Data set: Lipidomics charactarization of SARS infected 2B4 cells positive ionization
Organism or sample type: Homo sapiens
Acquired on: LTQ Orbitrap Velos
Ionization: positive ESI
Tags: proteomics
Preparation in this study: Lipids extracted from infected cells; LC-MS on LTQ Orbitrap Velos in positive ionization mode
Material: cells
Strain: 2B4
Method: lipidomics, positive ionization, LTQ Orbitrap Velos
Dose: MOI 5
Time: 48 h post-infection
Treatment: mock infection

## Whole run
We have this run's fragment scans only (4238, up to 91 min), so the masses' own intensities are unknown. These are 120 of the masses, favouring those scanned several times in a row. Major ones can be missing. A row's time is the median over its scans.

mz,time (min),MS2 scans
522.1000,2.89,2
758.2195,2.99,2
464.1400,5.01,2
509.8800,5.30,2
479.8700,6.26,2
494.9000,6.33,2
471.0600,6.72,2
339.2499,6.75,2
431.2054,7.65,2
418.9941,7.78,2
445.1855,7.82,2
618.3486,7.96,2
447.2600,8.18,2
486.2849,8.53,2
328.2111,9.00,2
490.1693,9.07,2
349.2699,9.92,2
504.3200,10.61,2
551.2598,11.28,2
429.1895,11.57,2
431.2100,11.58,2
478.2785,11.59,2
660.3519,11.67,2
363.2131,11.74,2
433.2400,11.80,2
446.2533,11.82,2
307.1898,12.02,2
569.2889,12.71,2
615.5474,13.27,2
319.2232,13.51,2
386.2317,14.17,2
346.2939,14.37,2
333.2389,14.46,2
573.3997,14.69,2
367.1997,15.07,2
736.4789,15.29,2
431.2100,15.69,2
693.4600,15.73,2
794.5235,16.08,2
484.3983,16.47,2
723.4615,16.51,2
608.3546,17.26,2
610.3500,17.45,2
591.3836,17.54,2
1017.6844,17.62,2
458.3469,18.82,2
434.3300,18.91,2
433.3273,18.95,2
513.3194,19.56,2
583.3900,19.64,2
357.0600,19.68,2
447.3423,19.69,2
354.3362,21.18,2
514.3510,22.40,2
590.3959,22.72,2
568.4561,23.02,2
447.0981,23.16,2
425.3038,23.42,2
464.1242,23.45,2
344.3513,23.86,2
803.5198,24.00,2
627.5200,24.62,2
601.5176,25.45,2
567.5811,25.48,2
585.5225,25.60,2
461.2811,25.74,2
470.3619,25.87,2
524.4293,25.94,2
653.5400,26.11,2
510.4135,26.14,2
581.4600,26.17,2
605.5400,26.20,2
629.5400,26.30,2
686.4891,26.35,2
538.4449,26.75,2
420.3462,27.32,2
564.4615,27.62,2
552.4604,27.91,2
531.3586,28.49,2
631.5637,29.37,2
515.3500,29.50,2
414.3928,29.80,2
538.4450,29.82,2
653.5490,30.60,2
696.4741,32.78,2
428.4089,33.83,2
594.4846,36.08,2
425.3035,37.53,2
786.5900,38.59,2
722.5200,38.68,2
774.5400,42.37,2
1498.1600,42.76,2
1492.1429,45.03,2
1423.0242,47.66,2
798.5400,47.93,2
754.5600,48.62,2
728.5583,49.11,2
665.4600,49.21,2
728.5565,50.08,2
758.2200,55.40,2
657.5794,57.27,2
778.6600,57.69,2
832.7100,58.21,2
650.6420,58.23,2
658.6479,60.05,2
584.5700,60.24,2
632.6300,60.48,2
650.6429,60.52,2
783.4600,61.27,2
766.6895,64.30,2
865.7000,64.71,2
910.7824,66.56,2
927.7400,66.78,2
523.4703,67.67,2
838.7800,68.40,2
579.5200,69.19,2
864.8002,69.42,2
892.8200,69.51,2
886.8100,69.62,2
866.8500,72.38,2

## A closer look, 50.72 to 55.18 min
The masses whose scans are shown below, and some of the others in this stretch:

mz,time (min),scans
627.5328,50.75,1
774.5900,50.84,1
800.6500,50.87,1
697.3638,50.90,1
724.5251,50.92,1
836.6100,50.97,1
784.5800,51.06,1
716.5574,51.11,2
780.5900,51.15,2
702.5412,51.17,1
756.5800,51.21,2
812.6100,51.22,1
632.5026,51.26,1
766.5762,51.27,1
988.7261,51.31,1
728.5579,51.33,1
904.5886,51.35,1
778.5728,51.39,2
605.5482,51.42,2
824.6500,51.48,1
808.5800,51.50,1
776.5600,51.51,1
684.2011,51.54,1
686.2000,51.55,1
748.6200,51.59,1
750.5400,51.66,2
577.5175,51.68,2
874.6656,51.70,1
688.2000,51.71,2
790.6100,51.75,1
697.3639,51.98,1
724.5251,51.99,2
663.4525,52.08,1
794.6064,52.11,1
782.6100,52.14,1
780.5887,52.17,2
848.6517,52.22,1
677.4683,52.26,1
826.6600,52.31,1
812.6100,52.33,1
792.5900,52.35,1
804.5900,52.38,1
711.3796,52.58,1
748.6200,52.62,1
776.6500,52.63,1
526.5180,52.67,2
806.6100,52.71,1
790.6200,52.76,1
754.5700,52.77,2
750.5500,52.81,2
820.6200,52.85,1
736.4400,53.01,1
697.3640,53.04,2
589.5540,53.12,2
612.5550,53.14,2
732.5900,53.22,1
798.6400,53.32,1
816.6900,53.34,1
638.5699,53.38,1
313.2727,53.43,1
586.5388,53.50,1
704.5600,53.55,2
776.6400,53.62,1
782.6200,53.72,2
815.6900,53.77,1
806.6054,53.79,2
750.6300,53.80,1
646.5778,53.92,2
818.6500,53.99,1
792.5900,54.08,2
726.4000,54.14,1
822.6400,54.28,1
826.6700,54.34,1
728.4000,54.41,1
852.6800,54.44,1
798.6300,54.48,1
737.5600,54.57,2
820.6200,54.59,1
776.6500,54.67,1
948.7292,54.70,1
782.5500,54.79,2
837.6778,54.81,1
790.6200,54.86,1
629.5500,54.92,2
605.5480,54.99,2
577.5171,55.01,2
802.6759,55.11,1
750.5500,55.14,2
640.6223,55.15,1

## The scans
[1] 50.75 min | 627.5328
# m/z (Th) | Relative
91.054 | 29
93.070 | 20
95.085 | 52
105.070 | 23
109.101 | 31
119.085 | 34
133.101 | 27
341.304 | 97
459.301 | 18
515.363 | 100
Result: The ion is C41H71O4+. Class: Glycerolipids.
Peak assignments:
  341.304 C21H41O3+
  133.101 C10H13+
  119.085 C9H11+
  109.101 C8H13+
  105.070 C8H9+
  95.085 C7H11+
  93.070 C7H9+
  91.054 C7H7+

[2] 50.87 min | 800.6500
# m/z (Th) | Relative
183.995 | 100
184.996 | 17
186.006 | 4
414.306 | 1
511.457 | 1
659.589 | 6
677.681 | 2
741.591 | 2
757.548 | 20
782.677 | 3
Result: Best ion formula, uncertain: C46H91NO7P+.

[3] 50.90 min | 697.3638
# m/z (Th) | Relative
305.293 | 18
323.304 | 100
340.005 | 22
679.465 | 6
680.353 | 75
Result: Best ion formula, uncertain: C36H54N2NaO10+.
Peak assignments:
  323.304 C18H40N2NaO+
  305.293 C18H38N2Na+

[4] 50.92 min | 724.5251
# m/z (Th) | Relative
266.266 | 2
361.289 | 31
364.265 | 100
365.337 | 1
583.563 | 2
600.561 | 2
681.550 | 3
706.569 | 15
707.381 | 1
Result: Best ion formula, uncertain: C41H75NO7P+. This scan alone may not settle the call.

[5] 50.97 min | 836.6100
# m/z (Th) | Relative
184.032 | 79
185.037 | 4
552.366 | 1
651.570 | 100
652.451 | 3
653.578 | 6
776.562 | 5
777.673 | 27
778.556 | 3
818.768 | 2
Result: Tentatively the lipid PC 38:2 (C46H88NO8P, [M+Na]+). Another ion of the same compound would help confirm this.

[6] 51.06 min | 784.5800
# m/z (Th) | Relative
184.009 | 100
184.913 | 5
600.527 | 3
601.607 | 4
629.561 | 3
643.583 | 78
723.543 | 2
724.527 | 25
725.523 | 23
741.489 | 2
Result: Best ion formula, uncertain: C44H83NO8P+. This scan alone may not settle the call.

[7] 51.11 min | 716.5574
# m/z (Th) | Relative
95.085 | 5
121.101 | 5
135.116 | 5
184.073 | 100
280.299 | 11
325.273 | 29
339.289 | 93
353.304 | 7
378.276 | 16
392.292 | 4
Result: Level 3: PC O-32:2 | C40H78NO7P | [M+H]+. Sum composition; the individual chains are not resolved.
Peak assignments:
  378.276 C19H41NO4P+
  353.304 C22H41O3+
  339.289 C21H39O3+
  325.273 C20H37O3+
  280.299 C19H38N+
  184.073 C5H15NO4P+
  135.116 C10H15+
  121.101 C9H13+
  95.085 C7H11+

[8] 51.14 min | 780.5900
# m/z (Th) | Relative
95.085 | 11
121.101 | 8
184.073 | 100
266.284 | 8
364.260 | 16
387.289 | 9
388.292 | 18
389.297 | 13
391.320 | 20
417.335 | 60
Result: Best ion formula, uncertain: C45H83NO7P+. This scan alone may not settle the call.
Peak assignments:
  417.335 C27H45O3+
  391.320 C25H43O3+
  387.289 C25H39O3+
  364.260 C18H39NO4P+
  266.284 C18H36N+
  184.073 C5H15NO4P+
  121.101 C9H13+
  95.085 C7H11+

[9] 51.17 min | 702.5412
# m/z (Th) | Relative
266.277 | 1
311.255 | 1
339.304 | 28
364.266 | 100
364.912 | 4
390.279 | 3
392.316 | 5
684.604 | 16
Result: Best ion formula, uncertain: C39H77NO7P+. This scan alone may not settle the call.

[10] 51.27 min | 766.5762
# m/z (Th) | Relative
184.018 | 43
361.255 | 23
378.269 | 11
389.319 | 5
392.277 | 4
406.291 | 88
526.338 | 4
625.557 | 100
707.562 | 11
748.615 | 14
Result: Best ion formula, uncertain: C44H81NO7P+. This scan alone may not settle the call.

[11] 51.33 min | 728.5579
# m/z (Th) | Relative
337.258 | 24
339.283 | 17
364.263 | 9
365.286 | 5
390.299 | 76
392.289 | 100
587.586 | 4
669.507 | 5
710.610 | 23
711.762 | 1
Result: Best ion formula, uncertain: C41H79NO7P+. This scan alone may not settle the call.

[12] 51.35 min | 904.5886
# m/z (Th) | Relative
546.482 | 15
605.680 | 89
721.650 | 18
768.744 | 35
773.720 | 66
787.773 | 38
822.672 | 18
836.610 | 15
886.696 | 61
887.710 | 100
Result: Best ion formula, uncertain: C47H87NO13P+. Some main peaks are unassigned, so the spectrum may be mixed.

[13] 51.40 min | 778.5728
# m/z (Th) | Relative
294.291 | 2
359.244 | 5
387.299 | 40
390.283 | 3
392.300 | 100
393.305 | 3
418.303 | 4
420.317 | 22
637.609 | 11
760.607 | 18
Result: Best ion formula, uncertain: C45H81NO7P+.

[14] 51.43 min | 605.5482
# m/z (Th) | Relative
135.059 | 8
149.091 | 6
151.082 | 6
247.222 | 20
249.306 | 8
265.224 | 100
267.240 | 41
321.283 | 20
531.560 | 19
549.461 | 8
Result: The ion is C39H73O4+. This scan alone may not settle the call. Some main peaks are unassigned, so the spectrum may be mixed.

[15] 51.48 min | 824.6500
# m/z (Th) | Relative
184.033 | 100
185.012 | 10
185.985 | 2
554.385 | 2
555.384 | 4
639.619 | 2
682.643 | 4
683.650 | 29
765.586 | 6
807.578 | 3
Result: Best ion formula, uncertain: C48H91NO7P+. This scan alone may not settle the call. Some main peaks are unassigned, so the spectrum may be mixed.

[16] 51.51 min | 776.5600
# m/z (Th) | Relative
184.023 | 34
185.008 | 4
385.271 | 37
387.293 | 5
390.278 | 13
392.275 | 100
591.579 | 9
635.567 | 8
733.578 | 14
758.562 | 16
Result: Best ion formula, uncertain: C45H79NO7P+. This scan alone may not settle the call.

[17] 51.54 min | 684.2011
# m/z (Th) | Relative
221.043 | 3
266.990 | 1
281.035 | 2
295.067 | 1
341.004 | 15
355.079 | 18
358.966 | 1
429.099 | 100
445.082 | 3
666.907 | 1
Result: Likely siloxane background ion. This scan alone may not settle the call.

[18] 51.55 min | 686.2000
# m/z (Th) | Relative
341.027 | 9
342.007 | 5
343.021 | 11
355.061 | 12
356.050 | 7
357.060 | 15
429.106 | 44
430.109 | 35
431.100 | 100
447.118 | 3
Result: Likely siloxane background ion. This scan alone may not settle the call.

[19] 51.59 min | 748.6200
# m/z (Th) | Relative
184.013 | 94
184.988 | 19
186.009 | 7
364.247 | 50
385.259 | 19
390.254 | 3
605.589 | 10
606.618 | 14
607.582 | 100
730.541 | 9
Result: Best ion formula, uncertain: C42H87NO7P+. This scan alone may not settle the call.
Peak assignments:
  606.618 C40H80NO2+
  364.247 C21H34NO4+

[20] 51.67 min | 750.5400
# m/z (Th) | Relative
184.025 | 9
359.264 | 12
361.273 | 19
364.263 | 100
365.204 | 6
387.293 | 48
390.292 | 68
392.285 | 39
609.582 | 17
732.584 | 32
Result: The ion is C43H77NO7P+. Class: Glycerophospholipids. This scan alone may not settle the call.
Peak assignments:
  364.263 C25H34NO+
  361.273 C23H37O3+

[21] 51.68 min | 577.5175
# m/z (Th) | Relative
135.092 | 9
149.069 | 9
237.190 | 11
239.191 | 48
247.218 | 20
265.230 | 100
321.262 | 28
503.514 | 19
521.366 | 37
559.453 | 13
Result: The ion is C37H69O4+. This scan alone may not settle the call. Some main peaks are unassigned, so the spectrum may be mixed.

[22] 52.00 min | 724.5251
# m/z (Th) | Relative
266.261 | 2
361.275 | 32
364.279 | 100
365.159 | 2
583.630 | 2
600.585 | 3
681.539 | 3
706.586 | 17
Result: Best ion formula, uncertain: C41H75NO7P+. This scan alone may not settle the call.

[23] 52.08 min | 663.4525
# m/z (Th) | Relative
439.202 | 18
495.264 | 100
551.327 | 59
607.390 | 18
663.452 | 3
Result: Likely Tris(2,4-di-tert-butylphenyl)phosphate, CC(C)(C)c1ccc(OP(=O)(Oc2ccc(C(C)(C)C)cc2C(C)(C)C)Oc2ccc(C(C)(C)C)cc2C(C)(C)C)c(C(C)(C)C)c1 or a close isomer (C42H63O4P, [M+H]+). Class: Organic phosphoric acids and derivatives.
Peak assignments:
  663.452 C42H64O4P+ precursor
  607.390 C38H56O4P+
  551.327 C34H48O4P+
  495.264 C30H40O4P+
  439.202 C26H32O4P+
Possible structures for C42H63O4P [M+H]+ (probability):
  Tris(2,4-di-tert-butylphenyl)phosphate, CC(C)(C)c1ccc(OP(=O)(Oc2ccc(C(C)(C)C)cc2C(C)(C)C)Oc2ccc(C(C)(C)C)cc2C(C)(C)C)c(C(C)(C)C)c1: 0.40
  tris(3,5-ditert-butylphenyl) phosphate, CC(C)(C)c1cc(OP(=O)(Oc2cc(C(C)(C)C)cc(C(C)(C)C)c2)Oc2cc(C(C)(C)C)cc(C(C)(C)C)c2)cc(C(C)(C)C)c1: 0.04
  none of these: 0.56

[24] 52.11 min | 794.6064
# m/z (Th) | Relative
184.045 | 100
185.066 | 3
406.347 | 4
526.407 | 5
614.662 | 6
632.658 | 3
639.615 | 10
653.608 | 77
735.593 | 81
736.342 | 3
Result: Best ion formula, uncertain: C46H85NO7P+.

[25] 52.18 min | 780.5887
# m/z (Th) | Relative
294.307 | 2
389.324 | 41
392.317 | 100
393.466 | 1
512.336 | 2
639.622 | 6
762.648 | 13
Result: The ion is C45H83NO7P+. Class: Glycerophospholipids. This scan alone may not settle the call.
Peak assignments:
  392.317 C24H42NO3+

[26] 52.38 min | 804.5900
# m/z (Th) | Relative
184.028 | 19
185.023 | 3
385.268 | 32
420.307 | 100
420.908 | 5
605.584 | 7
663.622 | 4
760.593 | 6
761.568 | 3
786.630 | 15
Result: Best ion formula, uncertain: C47H83NO7P+.

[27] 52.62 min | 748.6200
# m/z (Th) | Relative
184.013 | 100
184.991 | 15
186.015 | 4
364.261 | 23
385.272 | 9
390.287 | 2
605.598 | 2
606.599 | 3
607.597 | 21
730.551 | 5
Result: Probably PE O-37:0, C42H86NO7P, as [M+H]+. This scan alone may not settle the call.
Peak assignments:
  364.261 C18H39NO4P+

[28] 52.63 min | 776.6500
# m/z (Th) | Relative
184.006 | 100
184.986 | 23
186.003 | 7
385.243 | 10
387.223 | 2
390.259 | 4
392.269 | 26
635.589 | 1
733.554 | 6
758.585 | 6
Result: Best ion formula, uncertain: C44H91NO7P+. This scan alone may not settle the call.

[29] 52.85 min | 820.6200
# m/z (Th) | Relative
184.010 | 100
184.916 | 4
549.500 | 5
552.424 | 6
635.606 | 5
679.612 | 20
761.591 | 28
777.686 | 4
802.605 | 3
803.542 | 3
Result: Best ion formula, uncertain: C46H88NNaO7P+. Another ion of the same compound would help confirm this.

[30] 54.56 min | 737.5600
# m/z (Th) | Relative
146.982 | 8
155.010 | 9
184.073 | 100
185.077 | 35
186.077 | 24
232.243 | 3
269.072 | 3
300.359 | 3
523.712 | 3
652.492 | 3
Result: Probably SM 37:5;O2, C42H77N2O6P, as [M+H]+.
Peak assignments:
  184.073 C5H15NO4P+
  155.010 C3H8O5P+

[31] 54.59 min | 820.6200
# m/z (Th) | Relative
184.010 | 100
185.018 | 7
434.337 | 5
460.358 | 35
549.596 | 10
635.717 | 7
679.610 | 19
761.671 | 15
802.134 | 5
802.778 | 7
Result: Best ion formula, uncertain: C48H87NO7P+. Some main peaks are unassigned, so the spectrum may be mixed.

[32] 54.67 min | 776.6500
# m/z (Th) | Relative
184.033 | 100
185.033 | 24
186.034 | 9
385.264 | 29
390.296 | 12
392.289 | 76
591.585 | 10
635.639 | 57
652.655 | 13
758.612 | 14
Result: Best ion formula, uncertain: C44H91NO7P+. This scan alone may not settle the call.

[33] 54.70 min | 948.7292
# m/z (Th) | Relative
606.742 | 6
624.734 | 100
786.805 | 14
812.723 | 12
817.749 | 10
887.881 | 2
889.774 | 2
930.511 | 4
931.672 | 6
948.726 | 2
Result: Best ion formula, uncertain: C52H102NO13+. This scan alone may not settle the call.

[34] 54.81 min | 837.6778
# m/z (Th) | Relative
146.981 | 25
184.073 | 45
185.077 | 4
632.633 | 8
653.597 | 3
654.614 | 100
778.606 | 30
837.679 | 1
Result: Probably SM 42:1;O2, C47H95N2O6P, as [M+Na]+.
Peak assignments:
  837.679 C47H95N2NaO6P+ precursor
  778.606 C44H86NNaO6P+
  654.614 C42H81NNaO2+
  146.981 C2H5NaO4P+

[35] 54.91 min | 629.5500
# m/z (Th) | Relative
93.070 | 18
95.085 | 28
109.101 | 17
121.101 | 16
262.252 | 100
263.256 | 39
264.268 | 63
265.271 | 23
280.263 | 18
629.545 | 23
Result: Best ion formula, uncertain: C41H73O4+. This scan alone may not settle the call. Some main peaks are unassigned, so the spectrum may be mixed.

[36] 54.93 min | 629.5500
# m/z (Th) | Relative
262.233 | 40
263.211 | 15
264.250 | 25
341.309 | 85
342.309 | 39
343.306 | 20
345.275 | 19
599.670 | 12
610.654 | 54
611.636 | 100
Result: Best ion formula, uncertain: C41H73O4+. This scan alone may not settle the call. Some main peaks are unassigned, so the spectrum may be mixed.

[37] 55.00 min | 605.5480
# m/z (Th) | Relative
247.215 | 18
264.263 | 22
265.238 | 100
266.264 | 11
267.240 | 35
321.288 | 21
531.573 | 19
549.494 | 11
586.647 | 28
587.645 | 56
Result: The ion is C39H73O4+. This scan alone may not settle the call. Some main peaks are unassigned, so the spectrum may be mixed.

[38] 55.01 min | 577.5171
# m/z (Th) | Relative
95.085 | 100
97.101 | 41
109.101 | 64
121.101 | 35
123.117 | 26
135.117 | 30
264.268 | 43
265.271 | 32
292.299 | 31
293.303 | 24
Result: Best ion formula, uncertain: C37H69O4+.
Peak assignments:
  135.117 C10H15+
  123.117 C9H15+
  121.101 C9H13+
  109.101 C8H13+
  97.101 C7H13+
  95.085 C7H11+

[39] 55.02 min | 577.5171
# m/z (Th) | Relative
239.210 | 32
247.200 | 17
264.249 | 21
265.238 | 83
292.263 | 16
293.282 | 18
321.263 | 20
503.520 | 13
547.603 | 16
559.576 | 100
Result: The ion is C37H69O4+. This scan alone may not settle the call. Some main peaks are unassigned, so the spectrum may be mixed.

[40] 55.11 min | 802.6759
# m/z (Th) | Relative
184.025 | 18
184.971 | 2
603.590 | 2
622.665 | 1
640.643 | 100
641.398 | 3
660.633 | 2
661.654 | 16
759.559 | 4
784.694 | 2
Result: Best ion formula, uncertain: C46H92NO9+. This scan alone may not settle the call.

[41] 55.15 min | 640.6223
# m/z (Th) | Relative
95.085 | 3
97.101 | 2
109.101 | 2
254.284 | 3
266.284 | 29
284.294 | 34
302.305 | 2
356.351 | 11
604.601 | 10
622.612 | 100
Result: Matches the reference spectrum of Cer 40:0;O3: C40H81NO4, ion [M+H]+. Class: ceramide.
Peak assignments:
  622.612 C40H80NO3+
  604.601 C40H78NO2+
  356.351 C22H46NO2+
  302.305 C18H40NO2+
  284.294 C18H38NO+
  266.284 C18H36N+
  254.284 C17H36N+
  109.101 C8H13+
  97.101 C7H13+
  95.085 C7H11+

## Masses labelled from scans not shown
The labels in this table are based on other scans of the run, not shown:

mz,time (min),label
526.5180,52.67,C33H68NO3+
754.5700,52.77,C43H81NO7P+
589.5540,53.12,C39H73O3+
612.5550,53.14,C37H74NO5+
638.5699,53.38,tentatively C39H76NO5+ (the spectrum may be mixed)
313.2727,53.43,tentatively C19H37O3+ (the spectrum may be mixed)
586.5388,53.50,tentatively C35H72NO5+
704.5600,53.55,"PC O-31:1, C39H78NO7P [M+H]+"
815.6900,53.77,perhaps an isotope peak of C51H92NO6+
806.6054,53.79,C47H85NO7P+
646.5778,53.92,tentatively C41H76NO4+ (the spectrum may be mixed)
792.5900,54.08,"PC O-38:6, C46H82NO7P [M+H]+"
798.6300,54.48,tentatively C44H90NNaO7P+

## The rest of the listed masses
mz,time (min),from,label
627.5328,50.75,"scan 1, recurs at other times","C41H71O4+ (perhaps background, or a peak's tail)"
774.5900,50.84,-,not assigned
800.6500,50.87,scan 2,tentatively C46H91NO7P+
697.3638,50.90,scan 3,tentatively C36H54N2NaO10+
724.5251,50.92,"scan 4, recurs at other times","tentatively C41H75NO7P+ (perhaps background, or a peak's tail)"
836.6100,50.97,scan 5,"tentatively PC 38:2, C46H88NO8P [M+Na]+"
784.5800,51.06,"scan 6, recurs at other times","tentatively C44H83NO8P+ (perhaps background, or a peak's tail)"
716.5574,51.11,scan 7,"PC O-32:2, C40H78NO7P [M+H]+"
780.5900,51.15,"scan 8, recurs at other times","tentatively C45H83NO7P+ (perhaps background, or a peak's tail)"
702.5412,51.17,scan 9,tentatively C39H77NO7P+
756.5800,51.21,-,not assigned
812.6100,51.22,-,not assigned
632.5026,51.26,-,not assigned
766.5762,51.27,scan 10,tentatively C44H81NO7P+
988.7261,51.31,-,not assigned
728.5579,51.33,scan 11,tentatively C41H79NO7P+
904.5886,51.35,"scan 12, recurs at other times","tentatively C47H87NO13P+ (the spectrum may be mixed) (perhaps background, or a peak's tail)"
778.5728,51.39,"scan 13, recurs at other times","tentatively C45H81NO7P+ (perhaps background, or a peak's tail)"
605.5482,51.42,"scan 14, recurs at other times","probably C39H73O4+ (the spectrum may be mixed) (perhaps background, or a peak's tail)"
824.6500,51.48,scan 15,tentatively C48H91NO7P+ (the spectrum may be mixed)
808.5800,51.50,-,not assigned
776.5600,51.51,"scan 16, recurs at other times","tentatively C45H79NO7P+ (perhaps background, or a peak's tail)"
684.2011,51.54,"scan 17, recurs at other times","probably a siloxane background ion (perhaps background, or a peak's tail)"
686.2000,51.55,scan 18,probably a siloxane background ion
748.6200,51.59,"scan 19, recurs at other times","tentatively C42H87NO7P+ (perhaps background, or a peak's tail)"
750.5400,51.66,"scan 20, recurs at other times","probably C43H77NO7P+ (perhaps background, or a peak's tail)"
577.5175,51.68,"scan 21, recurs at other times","probably C37H69O4+ (the spectrum may be mixed) (perhaps background, or a peak's tail)"
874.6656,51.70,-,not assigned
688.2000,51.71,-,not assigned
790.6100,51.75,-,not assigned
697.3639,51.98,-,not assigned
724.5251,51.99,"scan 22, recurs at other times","tentatively C41H75NO7P+ (perhaps background, or a peak's tail)"
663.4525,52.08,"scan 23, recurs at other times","likely Tris(2,4-di-tert-butylphenyl)phosphate or an isomer, C42H63O4P [M+H]+, usually a lab contaminant (perhaps background, or a peak's tail)"
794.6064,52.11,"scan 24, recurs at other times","tentatively C46H85NO7P+ (perhaps background, or a peak's tail)"
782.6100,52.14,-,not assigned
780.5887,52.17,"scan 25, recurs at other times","probably C45H83NO7P+ (perhaps background, or a peak's tail)"
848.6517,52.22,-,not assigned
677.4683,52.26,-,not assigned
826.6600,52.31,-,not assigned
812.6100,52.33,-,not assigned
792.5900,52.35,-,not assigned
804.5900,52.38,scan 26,tentatively C47H83NO7P+
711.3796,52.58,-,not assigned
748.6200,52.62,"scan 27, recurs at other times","likely PE O-37:0, C42H86NO7P [M+H]+ (perhaps background, or a peak's tail)"
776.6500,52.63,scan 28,tentatively C44H91NO7P+
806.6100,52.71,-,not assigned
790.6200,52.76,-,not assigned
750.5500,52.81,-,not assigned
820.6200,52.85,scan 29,tentatively C46H88NNaO7P+
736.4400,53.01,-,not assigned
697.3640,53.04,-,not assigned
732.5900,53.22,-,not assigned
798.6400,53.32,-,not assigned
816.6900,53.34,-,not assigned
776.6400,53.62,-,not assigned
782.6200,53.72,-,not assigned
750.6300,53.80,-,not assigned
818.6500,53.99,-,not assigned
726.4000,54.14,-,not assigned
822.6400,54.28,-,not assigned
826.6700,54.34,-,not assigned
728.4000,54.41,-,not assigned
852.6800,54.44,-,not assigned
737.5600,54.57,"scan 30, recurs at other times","likely SM 37:5;O2, C42H77N2O6P [M+H]+ (perhaps background, or a peak's tail)"
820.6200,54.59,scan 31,tentatively C48H87NO7P+ (the spectrum may be mixed)
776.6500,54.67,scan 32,tentatively C44H91NO7P+
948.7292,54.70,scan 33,tentatively C52H102NO13+
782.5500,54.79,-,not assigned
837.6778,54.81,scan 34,"likely SM 42:1;O2, C47H95N2O6P [M+Na]+"
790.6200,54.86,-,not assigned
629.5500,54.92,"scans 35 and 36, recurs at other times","tentatively C41H73O4+ (the spectrum may be mixed) (perhaps background, or a peak's tail)"
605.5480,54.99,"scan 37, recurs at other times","probably C39H73O4+ (the spectrum may be mixed) (perhaps background, or a peak's tail)"
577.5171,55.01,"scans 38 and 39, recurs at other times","tentatively C37H69O4+ (perhaps background, or a peak's tail)"
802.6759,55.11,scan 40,tentatively C46H92NO9+
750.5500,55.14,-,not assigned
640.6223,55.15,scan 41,"putatively Cer 40:0;O3, C40H81NO4 [M+H]+"